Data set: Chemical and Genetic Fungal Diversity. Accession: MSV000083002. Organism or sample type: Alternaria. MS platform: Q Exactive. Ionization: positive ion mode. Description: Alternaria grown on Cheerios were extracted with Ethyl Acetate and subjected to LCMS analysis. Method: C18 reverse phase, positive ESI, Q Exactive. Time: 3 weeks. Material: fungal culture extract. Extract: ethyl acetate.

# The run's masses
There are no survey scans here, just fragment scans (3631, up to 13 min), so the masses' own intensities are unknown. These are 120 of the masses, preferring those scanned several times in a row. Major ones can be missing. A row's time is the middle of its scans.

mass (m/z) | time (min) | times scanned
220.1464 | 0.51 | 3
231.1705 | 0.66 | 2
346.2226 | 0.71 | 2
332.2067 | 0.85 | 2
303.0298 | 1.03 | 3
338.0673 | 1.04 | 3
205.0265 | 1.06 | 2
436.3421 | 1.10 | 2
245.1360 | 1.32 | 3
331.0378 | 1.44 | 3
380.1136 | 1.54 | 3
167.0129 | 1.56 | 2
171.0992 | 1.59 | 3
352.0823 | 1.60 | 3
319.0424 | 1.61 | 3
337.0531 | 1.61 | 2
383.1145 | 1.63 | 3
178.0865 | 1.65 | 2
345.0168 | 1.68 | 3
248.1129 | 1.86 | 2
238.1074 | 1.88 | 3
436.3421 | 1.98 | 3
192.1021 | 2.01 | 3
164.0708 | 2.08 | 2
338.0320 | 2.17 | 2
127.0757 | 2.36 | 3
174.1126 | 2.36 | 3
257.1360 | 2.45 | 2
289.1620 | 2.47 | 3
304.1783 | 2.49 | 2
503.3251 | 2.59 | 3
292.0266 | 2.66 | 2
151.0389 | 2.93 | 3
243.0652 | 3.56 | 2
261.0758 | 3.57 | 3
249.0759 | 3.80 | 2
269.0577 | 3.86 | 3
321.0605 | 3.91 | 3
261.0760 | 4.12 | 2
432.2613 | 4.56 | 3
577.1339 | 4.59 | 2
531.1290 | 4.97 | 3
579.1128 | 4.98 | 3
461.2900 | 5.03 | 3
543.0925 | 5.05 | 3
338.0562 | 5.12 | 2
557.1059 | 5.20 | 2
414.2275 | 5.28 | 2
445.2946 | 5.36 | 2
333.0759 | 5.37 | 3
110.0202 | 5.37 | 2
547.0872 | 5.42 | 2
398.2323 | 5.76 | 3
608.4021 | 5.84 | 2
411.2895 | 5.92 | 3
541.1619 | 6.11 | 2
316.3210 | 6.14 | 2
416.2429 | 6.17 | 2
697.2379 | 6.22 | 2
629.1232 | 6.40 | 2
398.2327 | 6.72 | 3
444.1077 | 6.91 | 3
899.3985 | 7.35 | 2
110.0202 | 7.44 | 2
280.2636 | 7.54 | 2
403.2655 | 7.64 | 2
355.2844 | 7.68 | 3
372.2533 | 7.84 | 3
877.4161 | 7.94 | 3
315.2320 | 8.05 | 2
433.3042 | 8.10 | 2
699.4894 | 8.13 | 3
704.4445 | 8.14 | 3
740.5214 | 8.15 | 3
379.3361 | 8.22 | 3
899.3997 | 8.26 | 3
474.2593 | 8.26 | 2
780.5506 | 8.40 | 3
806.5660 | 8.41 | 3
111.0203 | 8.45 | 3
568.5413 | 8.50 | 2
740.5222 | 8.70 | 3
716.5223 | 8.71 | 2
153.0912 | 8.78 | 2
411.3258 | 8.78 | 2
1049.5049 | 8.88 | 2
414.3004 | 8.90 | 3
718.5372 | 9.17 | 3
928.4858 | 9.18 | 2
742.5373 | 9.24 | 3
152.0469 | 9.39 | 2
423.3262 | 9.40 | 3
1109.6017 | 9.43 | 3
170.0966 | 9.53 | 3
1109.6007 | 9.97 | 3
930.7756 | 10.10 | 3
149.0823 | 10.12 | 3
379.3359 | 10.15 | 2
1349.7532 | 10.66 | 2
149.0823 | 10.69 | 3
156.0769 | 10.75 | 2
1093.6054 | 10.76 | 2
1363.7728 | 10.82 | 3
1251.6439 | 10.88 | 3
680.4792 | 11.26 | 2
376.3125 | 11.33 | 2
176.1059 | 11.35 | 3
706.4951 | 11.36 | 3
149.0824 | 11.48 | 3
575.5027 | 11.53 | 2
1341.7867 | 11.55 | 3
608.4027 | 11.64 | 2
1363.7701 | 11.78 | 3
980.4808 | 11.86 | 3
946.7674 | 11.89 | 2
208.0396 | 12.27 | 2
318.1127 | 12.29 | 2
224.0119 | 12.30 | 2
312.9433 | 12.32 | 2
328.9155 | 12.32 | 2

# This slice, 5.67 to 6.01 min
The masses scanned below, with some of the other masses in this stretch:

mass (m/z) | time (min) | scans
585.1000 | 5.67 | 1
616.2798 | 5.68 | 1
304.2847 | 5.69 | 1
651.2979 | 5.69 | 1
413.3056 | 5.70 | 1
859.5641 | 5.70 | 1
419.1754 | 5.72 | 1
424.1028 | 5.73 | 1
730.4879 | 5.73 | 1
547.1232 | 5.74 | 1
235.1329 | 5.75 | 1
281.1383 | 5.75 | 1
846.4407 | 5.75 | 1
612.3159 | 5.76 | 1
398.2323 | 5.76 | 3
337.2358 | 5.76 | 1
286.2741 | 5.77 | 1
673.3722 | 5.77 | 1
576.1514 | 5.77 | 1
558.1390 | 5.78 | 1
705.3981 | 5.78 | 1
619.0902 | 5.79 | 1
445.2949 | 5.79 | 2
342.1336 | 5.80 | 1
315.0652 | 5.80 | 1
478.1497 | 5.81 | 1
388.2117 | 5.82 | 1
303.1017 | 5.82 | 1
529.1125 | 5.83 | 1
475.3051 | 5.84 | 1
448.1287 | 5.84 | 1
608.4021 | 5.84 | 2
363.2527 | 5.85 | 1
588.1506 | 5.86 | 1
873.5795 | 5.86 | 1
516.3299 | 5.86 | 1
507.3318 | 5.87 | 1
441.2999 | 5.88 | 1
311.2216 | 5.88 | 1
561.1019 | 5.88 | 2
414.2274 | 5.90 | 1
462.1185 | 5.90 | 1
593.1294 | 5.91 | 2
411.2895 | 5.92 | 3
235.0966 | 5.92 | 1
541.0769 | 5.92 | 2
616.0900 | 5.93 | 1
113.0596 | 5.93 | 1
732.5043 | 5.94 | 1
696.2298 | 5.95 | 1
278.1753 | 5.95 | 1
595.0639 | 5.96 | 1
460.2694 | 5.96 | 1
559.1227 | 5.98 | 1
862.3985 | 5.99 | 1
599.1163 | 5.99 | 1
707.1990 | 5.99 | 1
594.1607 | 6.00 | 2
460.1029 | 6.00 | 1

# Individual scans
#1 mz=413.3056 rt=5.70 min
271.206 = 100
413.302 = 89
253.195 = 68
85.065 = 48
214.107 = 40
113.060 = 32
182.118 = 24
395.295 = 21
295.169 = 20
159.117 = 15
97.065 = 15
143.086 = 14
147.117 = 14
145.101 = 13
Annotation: Precursor loses H2O to 395.295. Candidate ion formulas, none certain: C27H41O3+, score 0.86. Under C27H41O3+: assigned ions: 395.295 C27H39O2+, 271.206 C19H27O+, 253.195 C19H25+, 159.117 C12H15+, 147.117 C11H15+, 145.101 C11H13+, 143.086 C11H11+, 113.060 C6H9O2+, 97.065 C6H9O+, 85.065 C5H9O+. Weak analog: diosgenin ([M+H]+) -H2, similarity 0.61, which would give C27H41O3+.

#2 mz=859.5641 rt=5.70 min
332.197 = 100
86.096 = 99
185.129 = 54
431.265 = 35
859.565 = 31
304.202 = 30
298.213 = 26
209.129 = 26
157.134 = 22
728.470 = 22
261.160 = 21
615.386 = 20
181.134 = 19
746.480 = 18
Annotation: Fragments with one fitting formula: 157.134 C8H17N2O+, 86.096 C5H12N+.

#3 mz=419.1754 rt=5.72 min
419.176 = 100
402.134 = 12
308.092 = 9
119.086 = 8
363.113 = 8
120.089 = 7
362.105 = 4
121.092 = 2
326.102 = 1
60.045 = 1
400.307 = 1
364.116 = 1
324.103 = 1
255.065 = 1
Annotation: Precursor loses C4H8 to 363.113. Fragments with one fitting formula: 119.086 C9H11+, 60.045 C2H6NO+.

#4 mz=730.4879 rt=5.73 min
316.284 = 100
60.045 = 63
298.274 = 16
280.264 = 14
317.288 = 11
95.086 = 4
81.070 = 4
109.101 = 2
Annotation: Fragments with one fitting formula: 60.045 C2H6NO+. Candidate ion formulas, none certain: C42H68NO9+, score 0.30.

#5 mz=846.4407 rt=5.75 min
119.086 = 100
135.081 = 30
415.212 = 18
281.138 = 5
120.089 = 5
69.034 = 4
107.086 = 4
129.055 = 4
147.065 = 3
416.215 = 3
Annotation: [2M+NH4]+ of C24H30O6; a weak lead is Dimethyldibenzylidene sorbitol, Cc1ccc(C2OC3COC(c4ccc(C)c(C)c4)OC3C(C(O)CO)O2)cc1C or something close to it. This ion alone may not settle the call. (p = 0.58).
Peaks:
- 69.034 C4H5O+
- 119.086 C9H11+
- 135.081 C9H11O+
- 281.138 C15H21O5+
- 415.212 C24H31O6+

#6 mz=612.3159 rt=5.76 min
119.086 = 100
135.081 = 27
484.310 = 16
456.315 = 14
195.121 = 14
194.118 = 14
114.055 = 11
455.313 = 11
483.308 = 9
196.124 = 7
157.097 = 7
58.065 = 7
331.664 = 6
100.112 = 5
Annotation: Fragments with one fitting formula: 157.097 C7H13N2O2+, 135.081 C9H11O+, 119.086 C9H11+, 114.055 C5H8NO2+, 100.112 C6H14N+, 58.065 C3H8N+.

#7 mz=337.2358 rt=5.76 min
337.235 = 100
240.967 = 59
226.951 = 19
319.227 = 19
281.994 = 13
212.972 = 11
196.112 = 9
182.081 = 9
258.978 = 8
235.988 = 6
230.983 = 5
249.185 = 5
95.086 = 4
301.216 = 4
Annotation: Tentative composition C18H34NaO4+.

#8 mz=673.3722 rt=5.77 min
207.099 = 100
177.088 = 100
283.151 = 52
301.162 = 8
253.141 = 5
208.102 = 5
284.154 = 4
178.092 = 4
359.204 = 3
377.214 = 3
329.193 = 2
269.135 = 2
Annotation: Candidate ion formulas, none certain: C39H54NaO8+, score 0.09.

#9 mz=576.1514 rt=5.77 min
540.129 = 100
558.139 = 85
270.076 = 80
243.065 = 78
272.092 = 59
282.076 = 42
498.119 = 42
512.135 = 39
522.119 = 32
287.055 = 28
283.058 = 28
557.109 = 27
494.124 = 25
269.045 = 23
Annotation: Likely formula C30H25NO11 ([M+H]+, ion C30H26NO11+). (p = 0.87).
Peaks:
- 243.065 C14H11O4+
- 269.045 C15H9O5+
- 270.076 C15H12NO4+
- 272.092 C15H14NO4+
- 282.076 C16H12NO4+
- 287.055 C15H11O6+
- 494.124 C29H20NO7+
- 498.119 C28H20NO8+ loss of C2H6O3
- 512.135 C29H22NO8+ loss of CH2O2 + H2O
- 522.119 C30H20NO8+ loss of 3 H2O
- 540.129 C30H22NO9+ loss of 2 H2O
- 558.139 C30H24NO10+ loss of H2O

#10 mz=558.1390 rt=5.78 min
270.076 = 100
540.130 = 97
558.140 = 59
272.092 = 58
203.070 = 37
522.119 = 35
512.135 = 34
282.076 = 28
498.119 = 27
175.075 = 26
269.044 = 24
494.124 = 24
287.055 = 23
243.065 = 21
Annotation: Appears at about the same time as scan 9, and together they fit one molecule, C30H25NO11, as [M+H]+ there and [M+H-H2O]+ here. The ion is then C30H24NO10+.
Peaks:
- 175.075 C11H11O2+
- 203.070 C12H11O3+
- 243.065 C14H11O4+
- 269.044 C15H9O5+
- 270.076 C15H12NO4+
- 272.092 C15H14NO4+
- 282.076 C16H12NO4+
- 287.055 C15H11O6+
- 494.124 C29H20NO7+ loss of CH2O2 + H2O
- 498.119 C28H20NO8+ loss of C2H4O2
- 512.135 C29H22NO8+ loss of CH2O2
- 522.119 C30H20NO8+ loss of 2 H2O
- 540.130 C30H22NO9+ loss of H2O
- 558.140 precursor

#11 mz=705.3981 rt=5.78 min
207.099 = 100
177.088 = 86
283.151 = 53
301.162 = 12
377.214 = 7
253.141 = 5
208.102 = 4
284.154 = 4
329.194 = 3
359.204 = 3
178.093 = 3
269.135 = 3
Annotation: Candidate ion formulas, none certain: C40H58NaO9+, score 0.24.

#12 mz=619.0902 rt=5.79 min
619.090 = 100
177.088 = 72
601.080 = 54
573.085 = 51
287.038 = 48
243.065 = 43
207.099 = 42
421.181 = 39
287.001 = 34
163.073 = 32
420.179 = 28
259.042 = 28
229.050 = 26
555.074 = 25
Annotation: Precursor loses H2O to 601.080, CH2O2 to 573.085, CH2O2 + H2O to 555.074.

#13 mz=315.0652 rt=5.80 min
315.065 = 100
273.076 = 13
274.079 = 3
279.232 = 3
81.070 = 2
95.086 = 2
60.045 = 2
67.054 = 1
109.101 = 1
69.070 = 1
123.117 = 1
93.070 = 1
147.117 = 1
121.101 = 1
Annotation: Tentative composition C20H11O4+. This ion alone may not settle the call.

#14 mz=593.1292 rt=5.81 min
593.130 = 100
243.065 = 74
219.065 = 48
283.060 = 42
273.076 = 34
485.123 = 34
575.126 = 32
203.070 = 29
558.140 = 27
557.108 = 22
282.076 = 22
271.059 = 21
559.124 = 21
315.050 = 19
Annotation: Likely formula C30H24O13 ([M+H]+, ion C30H25O13+). (p = 0.92).
Peaks:
- 203.070 C12H11O3+
- 219.065 C12H11O4+
- 243.065 C14H11O4+
- 271.059 C15H11O5+
- 273.076 C15H13O5+
- 283.060 C16H11O5+
- 315.050 C16H11O7+
- 485.123 C28H21O8+
- 557.108 C30H21O11+ loss of 2 H2O
- 593.130 precursor

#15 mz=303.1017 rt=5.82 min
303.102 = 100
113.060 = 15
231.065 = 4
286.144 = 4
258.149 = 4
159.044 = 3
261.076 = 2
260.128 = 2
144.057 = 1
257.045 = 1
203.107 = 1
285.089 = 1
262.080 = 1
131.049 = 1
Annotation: Likely formula C20H14O3 ([M+H]+, ion C20H15O3+).

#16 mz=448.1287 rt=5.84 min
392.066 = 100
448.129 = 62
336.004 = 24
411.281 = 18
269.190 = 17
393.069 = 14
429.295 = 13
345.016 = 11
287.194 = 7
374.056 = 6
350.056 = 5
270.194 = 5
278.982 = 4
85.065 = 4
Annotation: Reads as metal adduct ion. (p = 0.50)

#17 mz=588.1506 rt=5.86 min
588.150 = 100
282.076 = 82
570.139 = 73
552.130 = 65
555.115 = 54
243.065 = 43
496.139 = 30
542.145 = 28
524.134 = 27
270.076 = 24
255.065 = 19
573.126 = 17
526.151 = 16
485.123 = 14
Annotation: Likely formula C31H25NO11 ([M+H]+, ion C31H26NO11+). (p = 0.94).
Peaks:
- 243.065 C14H11O4+
- 255.065 C15H11O4+
- 270.076 C15H12NO4+
- 282.076 C16H12NO4+
- 485.123 C28H21O8+
- 496.139 C29H22NO7+ loss of C2H4O4
- 524.134 C30H22NO8+ loss of CH2O2 + H2O
- 526.151 C30H24NO8+ loss of CH2O3
- 542.145 C30H24NO9+ loss of CH2O2
- 552.130 C31H22NO9+ loss of 2 H2O
- 555.115 C30H21NO10+•
- 570.139 C31H24NO10+ loss of H2O
- 573.126 C30H23NO11+•
- 588.150 precursor

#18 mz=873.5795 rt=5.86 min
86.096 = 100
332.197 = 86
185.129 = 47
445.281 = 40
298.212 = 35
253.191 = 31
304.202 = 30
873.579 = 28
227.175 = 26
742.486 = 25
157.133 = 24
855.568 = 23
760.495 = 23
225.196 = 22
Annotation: Precursor loses H2O to 855.568. Fragments with one fitting formula: 157.133 C8H17N2O+, 86.096 C5H12N+.

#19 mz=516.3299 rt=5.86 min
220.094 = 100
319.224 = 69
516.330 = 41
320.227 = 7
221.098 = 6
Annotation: Likely formula C28H47NO6 ([M+Na]+, ion C28H47NNaO6+). (p = 0.81).
Peaks:
- 220.094 C10H15NNaO3+
- 319.224 C18H32NaO3+
- 516.330 precursor

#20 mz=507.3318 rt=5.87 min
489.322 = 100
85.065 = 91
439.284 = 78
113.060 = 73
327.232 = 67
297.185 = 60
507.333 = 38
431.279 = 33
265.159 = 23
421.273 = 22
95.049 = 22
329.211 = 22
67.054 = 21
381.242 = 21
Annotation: Likely formula C29H46O7 ([M+H]+, ion C29H47O7+). (p = 0.86).
Peaks:
- 67.054 C5H7+
- 85.065 C5H9O+
- 95.049 C6H7O+
- 113.060 C6H9O2+
- 265.159 C19H21O+
- 327.232 C22H31O2+
- 329.211 C21H29O3+
- 421.273 C28H37O3+
- 431.279 C26H39O5+ loss of C3H8O2
- 439.284 C28H39O4+
- 489.322 C29H45O6+ loss of H2O
- 507.333 precursor

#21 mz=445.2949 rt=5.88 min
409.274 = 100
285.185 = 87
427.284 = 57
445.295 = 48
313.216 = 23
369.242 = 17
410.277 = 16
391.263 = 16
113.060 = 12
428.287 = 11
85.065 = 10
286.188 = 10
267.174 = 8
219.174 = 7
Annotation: Ion formula C27H41O5+; adduct and structure open. (p = 1.00). Class: Steroids and steroid derivatives.
Peaks:
- 85.065 C5H9O+
- 113.060 C6H9O2+
- 219.174 C15H23O+
- 267.174 C19H23O+
- 285.185 C19H25O2+
- 313.216 C21H29O2+
- 369.242 C24H33O3+ loss of C3H8O2
- 391.263 C27H35O2+ loss of 3 H2O
- 409.274 C27H37O3+ loss of 2 H2O
- 427.284 C27H39O4+ loss of H2O
- 445.295 precursor

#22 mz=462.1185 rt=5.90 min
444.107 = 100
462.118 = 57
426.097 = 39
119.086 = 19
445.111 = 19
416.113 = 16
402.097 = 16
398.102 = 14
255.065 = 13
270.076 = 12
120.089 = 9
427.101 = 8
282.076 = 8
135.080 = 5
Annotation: Likely formula C25H19NO8 ([M+H]+, ion C25H20NO8+). (p = 0.98).
Peaks:
- 119.086 C9H11+
- 135.080 C9H11O+
- 255.065 C15H11O4+
- 270.076 C15H12NO4+
- 282.076 C16H12NO4+
- 398.102 C24H16NO5+ loss of CH2O2 + H2O
- 402.097 C23H16NO6+ loss of C2H4O2
- 416.113 C24H18NO6+ loss of CH2O2
- 426.097 C25H16NO6+ loss of 2 H2O
- 444.107 C25H18NO7+ loss of H2O
- 462.118 precursor

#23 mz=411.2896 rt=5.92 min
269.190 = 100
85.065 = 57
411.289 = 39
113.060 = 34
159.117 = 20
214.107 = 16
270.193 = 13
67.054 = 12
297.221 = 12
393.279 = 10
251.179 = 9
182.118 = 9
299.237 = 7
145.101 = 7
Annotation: Ion formula C27H39O3+; adduct and structure open. (p = 1.00). Class: Steroids and steroid derivatives.
Peaks:
- 67.054 C5H7+
- 85.065 C5H9O+
- 113.060 C6H9O2+
- 145.101 C11H13+
- 159.117 C12H15+
- 251.179 C19H23+
- 269.190 C19H25O+
- 297.221 C21H29O+
- 299.237 C21H31O+
- 393.279 C27H37O2+ loss of H2O
- 411.289 precursor

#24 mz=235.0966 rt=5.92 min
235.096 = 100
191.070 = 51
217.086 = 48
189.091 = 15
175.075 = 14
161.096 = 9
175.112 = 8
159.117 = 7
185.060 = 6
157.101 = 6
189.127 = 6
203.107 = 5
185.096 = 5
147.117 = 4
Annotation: Ion formula C13H15O4+; adduct and structure open. (p = 1.00).
Peaks:
- 147.117 C11H15+ loss of C2O4
- 157.101 C12H13+ loss of CH2O4
- 161.096 C11H13O+ loss of C2H2O3
- 175.075 C11H11O2+ loss of C2H4O2
- 185.060 C12H9O2+
- 189.091 C12H13O2+ loss of CH2O2
- 191.070 C11H11O3+ loss of C2H4O
- 217.086 C13H13O3+ loss of H2O
- 235.096 precursor

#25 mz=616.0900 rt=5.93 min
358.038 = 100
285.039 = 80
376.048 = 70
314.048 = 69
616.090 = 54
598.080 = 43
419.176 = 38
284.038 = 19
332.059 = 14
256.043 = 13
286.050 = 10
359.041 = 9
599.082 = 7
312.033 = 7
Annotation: Precursor loses H2O to 598.080. Candidate ion formulas, none certain: C28H25BrF2N3O6+, score 0.33; C25H21F3NO14+, score 0.33; C28H20F2NO13+, score 0.33.

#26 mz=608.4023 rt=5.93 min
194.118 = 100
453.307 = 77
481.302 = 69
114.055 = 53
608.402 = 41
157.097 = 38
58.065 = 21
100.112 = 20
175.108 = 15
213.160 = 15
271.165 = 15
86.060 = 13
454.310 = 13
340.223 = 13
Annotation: Likely formula C31H53N5O7 ([M+H]+, ion C31H54N5O7+). (p = 1.00). Class: Peptidomimetics.
Peaks:
- 58.065 C3H8N+
- 86.060 C4H8NO+
- 100.112 C6H14N+
- 114.055 C5H8NO2+
- 157.097 C7H13N2O2+
- 175.108 C7H15N2O3+
- 194.118 C11H16NO2+
- 213.160 C11H21N2O2+
- 271.165 C13H23N2O4+
- 340.223 C17H30N3O4+
- 453.307 C23H41N4O5+
- 481.302 C24H41N4O6+
- 608.402 precursor
Ranked candidates for C31H53N5O7 [M+H]+:
- CCC(C)C1NC(=O)C2CCCN2C(=O)C(C(C)CC)OC(=O)CCNC(=O)C(C)N(C)C(=O)C(C(C)CC)N(C)C1=O (0.07)
- CCC(C)C1N=C(O)C2CCCN2C(=O)C(CC(C)C)OC(=O)CCN=C(O)C(C)N(C)C(=O)C(C(C)CC)N(C)C1=O (0.06)
- something else (0.87)

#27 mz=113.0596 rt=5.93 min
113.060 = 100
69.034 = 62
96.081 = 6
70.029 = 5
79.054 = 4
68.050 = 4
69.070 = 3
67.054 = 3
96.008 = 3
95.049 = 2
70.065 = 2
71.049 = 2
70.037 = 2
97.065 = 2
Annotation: Tentatively (Hydroxyethyl)methacrylate, C=C(C)C(=O)OCCO (C6H10O3, [M+H-H2O]+). (p = 0.67).
Peaks:
- 67.054 C5H7+ loss of CH2O2
- 69.034 C4H5O+ loss of C2H4O
- 69.070 C5H9+ loss of CO2
- 113.060 precursor
Ranked candidates for C6H10O3 [M+H-H2O]+:
- (Hydroxyethyl)methacrylate, C=C(C)C(=O)OCCO (0.67)
- something else (0.33)

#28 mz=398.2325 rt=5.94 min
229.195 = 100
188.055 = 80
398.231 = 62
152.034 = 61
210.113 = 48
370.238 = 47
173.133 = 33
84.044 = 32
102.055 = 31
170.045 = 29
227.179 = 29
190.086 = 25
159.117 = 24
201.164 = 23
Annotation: Likely formula C24H31NO4 ([M+H]+, ion C24H32NO4+). (p = 0.90). Class: Pyrrolines.
Peaks:
- 84.044 C4H6NO+
- 102.055 C4H8NO2+
- 152.034 C7H6NO3+
- 159.117 C12H15+
- 170.045 C7H8NO4+
- 173.133 C13H17+
- 190.086 C11H12NO2+
- 201.164 C15H21+
- 210.113 C11H16NO3+
- 227.179 C17H23+
- 229.195 C17H25+
- 370.238 C23H32NO3+ loss of CO
- 398.231 precursor
Ranked candidates for C24H31NO4 [M+H]+:
- Altercrasin E, CC=CC1C=C2C=CC3CC(C)CCC3C2(C)C(=O)C12C(=O)NC(C(C)O)C2=O (0.15)
- CC=CC=CC1C=CC2CC(C)C=CC2C1(C)C(O)=C1C(=O)NC(C(C)O)C1=O (in silico) (0.10)
- something else (0.75)

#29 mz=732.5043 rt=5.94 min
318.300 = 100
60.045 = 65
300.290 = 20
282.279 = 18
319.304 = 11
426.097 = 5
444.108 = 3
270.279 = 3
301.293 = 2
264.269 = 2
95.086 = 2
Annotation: Candidate ion formulas, none certain: C42H70NO9+, score 0.60. Top candidate: [M+H]+ of C42H69NO9. Under C42H70NO9+: fragments: 318.300 C18H40NO3+, 300.290 C18H38NO2+, 282.279 C18H36NO+, 60.045 C2H6NO+.

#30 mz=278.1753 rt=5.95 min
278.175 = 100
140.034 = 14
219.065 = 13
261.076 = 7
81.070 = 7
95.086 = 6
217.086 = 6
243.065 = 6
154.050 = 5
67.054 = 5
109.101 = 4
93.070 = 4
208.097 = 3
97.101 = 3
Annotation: Likely formula C16H23NO3 ([M+H]+, ion C16H24NO3+). (p = 0.94).
Peaks:
- 67.054 C5H7+
- 81.070 C6H9+
- 93.070 C7H9+
- 95.086 C7H11+
- 97.101 C7H13+
- 109.101 C8H13+
- 140.034 C6H6NO3+
- 154.050 C7H8NO3+
- 208.097 C11H14NO3+ loss of C5H10
- 278.175 precursor
Ranked candidates for C16H23NO3 [M+H]+:
- Cordypyridone B, C=CC1(C)CC(C)CC(C)C1c1c(O)ccn(O)c1=O (0.11)
- CC1CC(C)C2c3c(ccn(O)c3=O)OC(C)C2(C)C1 (0.07)
- C=CCC1CC(C)CC(C)C1c1c(O)ccn(O)c1=O (0.03)
- something else (0.79)

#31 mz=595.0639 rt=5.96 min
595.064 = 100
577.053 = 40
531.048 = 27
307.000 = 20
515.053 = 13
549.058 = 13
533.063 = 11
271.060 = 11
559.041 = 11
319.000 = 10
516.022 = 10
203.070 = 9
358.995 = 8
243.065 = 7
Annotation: Likely formula C29H19ClO12 ([M+H]+, ion C29H20ClO12+). (p = 0.97).
Peaks:
- 203.070 C12H11O3+
- 243.065 C14H11O4+
- 271.060 C15H11O5+
- 307.000 C14H8ClO6+
- 319.000 C15H8ClO6+
- 358.995 C17H8ClO7+
- 515.053 C28H16ClO8+ loss of CH4O4
- 531.048 C28H16ClO9+ loss of CH2O2 + H2O
- 533.063 C28H18ClO9+ loss of CH2O3
- 549.058 C28H18ClO10+ loss of CH2O2
- 559.041 C29H16ClO10+ loss of 2 H2O
- 577.053 C29H18ClO11+ loss of H2O
- 595.064 precursor

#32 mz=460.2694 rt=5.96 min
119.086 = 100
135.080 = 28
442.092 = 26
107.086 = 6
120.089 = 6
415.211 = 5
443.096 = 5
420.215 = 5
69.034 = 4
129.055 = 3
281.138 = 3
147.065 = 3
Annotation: Tentative composition C26H38NO6+. This scan alone may not settle the call. (p = 0.85).
Peaks:
- 69.034 C4H5O+
- 107.086 C8H11+
- 119.086 C9H11+
- 135.080 C9H11O+
- 415.211 C24H31O6+ loss of C2H7N

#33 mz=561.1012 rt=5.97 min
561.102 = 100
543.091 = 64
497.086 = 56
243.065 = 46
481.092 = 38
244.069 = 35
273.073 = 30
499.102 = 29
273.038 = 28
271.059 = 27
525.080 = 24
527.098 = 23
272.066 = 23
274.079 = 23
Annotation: Likely formula C29H20O12 ([M+H]+, ion C29H21O12+). This scan alone may not settle the call. (p = 0.71).
Peaks:
- 243.065 C14H11O4+
- 481.092 C28H17O8+ loss of CH4O4
- 497.086 C28H17O9+ loss of CH2O2 + H2O
- 499.102 C28H19O9+ loss of CH2O3
- 525.080 C29H17O10+ loss of 2 H2O
- 543.091 C29H19O11+ loss of H2O
- 561.102 precursor
Ranked candidates for C29H20O12 [M+H]+:
- Alternarlactone B, COc1cc(O)c2c(c1)C1=CC(=O)C3(O)Oc4c(O)cc5oc(=O)c6c(O)cc(OC)cc6c5c4C3C1(C)OC2=O (0.09)
- Verrulactone E, COc1cc(O)c2c(c1)C1=CC(=O)C3(O)c4c(OC)cc(O)c5c(=O)oc6cc(O)c(O)c(c6c45)C3C1(C)OC2=O (0.07)
- something else (0.84)

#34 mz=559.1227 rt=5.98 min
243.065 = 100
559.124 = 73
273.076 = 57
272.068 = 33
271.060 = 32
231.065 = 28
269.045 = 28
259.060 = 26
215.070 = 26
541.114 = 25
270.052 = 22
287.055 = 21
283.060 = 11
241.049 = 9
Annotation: Likely formula C30H22O11 ([M+H]+, ion C30H23O11+). (p = 0.82).
Peaks:
- 215.070 C13H11O3+
- 231.065 C13H11O4+
- 241.049 C14H9O4+
- 243.065 C14H11O4+
- 259.060 C14H11O5+
- 269.045 C15H9O5+
- 270.052 C15H10O5+•
- 271.060 C15H11O5+
- 272.068 C15H12O5+•
- 273.076 C15H13O5+
- 283.060 C16H11O5+
- 287.055 C15H11O6+
- 541.114 C30H21O10+ loss of H2O
- 559.124 precursor

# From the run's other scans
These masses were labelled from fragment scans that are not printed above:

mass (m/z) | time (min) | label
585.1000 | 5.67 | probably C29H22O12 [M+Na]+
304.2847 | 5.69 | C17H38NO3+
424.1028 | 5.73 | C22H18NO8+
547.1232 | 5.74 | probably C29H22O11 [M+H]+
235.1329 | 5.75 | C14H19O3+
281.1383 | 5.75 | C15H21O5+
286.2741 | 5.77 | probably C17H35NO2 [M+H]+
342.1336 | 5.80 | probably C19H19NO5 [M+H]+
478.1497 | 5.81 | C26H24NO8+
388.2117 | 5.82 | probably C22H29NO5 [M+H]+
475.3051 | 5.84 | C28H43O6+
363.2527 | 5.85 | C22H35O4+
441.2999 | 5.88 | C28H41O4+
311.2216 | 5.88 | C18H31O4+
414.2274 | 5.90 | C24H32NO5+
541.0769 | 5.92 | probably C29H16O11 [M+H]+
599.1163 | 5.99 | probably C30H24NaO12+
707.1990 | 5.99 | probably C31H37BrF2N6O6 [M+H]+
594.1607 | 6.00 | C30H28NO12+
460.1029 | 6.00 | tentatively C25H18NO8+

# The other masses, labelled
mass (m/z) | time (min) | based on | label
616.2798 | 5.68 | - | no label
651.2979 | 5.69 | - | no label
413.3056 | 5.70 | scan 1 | no label
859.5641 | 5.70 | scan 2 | no label
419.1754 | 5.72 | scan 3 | no label
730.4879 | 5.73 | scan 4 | no label
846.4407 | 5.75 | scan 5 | tentatively Dimethyldibenzylidene sorbitol or an isomer, C24H30O6 [2M+NH4]+
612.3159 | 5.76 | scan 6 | no label
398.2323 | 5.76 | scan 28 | probably C24H31NO4 [M+H]+
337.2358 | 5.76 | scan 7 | tentatively C18H34NaO4+
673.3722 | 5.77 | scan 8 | no label
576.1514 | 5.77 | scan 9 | probably C30H25NO11 [M+H]+
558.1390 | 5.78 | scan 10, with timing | probably [M+H-H2O]+ of the molecule that gives 576.1514 (C30H25NO11)
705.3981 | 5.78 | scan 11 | no label
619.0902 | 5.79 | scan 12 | no label
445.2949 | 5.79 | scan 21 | C27H41O5+
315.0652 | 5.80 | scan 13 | tentatively C20H11O4+
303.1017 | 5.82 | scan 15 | probably C20H14O3 [M+H]+
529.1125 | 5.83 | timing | probably [M+H-H2O]+ of the molecule that gives 547.1232 (C29H22O11)
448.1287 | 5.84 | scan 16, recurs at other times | probably a metal adduct ion (perhaps background, or a peak's tail)
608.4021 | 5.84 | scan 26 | probably C31H53N5O7 [M+H]+
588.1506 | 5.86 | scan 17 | probably C31H25NO11 [M+H]+
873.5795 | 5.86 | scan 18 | no label
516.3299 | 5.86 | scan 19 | probably C28H47NO6 [M+Na]+
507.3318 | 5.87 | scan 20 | probably C29H46O7 [M+H]+
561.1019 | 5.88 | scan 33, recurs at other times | probably C29H20O12 [M+H]+ (perhaps background, or a peak's tail)
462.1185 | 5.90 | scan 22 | probably C25H19NO8 [M+H]+
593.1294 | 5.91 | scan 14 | probably C30H24O13 [M+H]+
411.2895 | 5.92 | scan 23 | C27H39O3+
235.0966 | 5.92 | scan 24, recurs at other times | C13H15O4+ (perhaps background, or a peak's tail)
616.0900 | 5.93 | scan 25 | no label
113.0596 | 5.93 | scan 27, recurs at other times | tentatively (Hydroxyethyl)methacrylate, C6H10O3 [M+H-H2O]+, usually a lab contaminant (perhaps background, or a peak's tail)
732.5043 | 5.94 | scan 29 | no label
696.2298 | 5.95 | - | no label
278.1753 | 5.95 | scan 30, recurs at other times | probably C16H23NO3 [M+H]+ (perhaps background, or a peak's tail)
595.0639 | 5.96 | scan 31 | probably C29H19ClO12 [M+H]+
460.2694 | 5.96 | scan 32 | tentatively C26H38NO6+
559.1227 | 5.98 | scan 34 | probably C30H22O11 [M+H]+
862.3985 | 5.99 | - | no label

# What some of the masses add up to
- At 5.74 min, 2 masses probably come from one molecule, C29H22O11: 547.1232 [M+H]+ and 529.1125 [M+H-H2O]+.
- At 5.77 min, 2 masses probably come from one molecule, C30H25NO11: 576.1514 [M+H]+ and 558.1390 [M+H-H2O]+.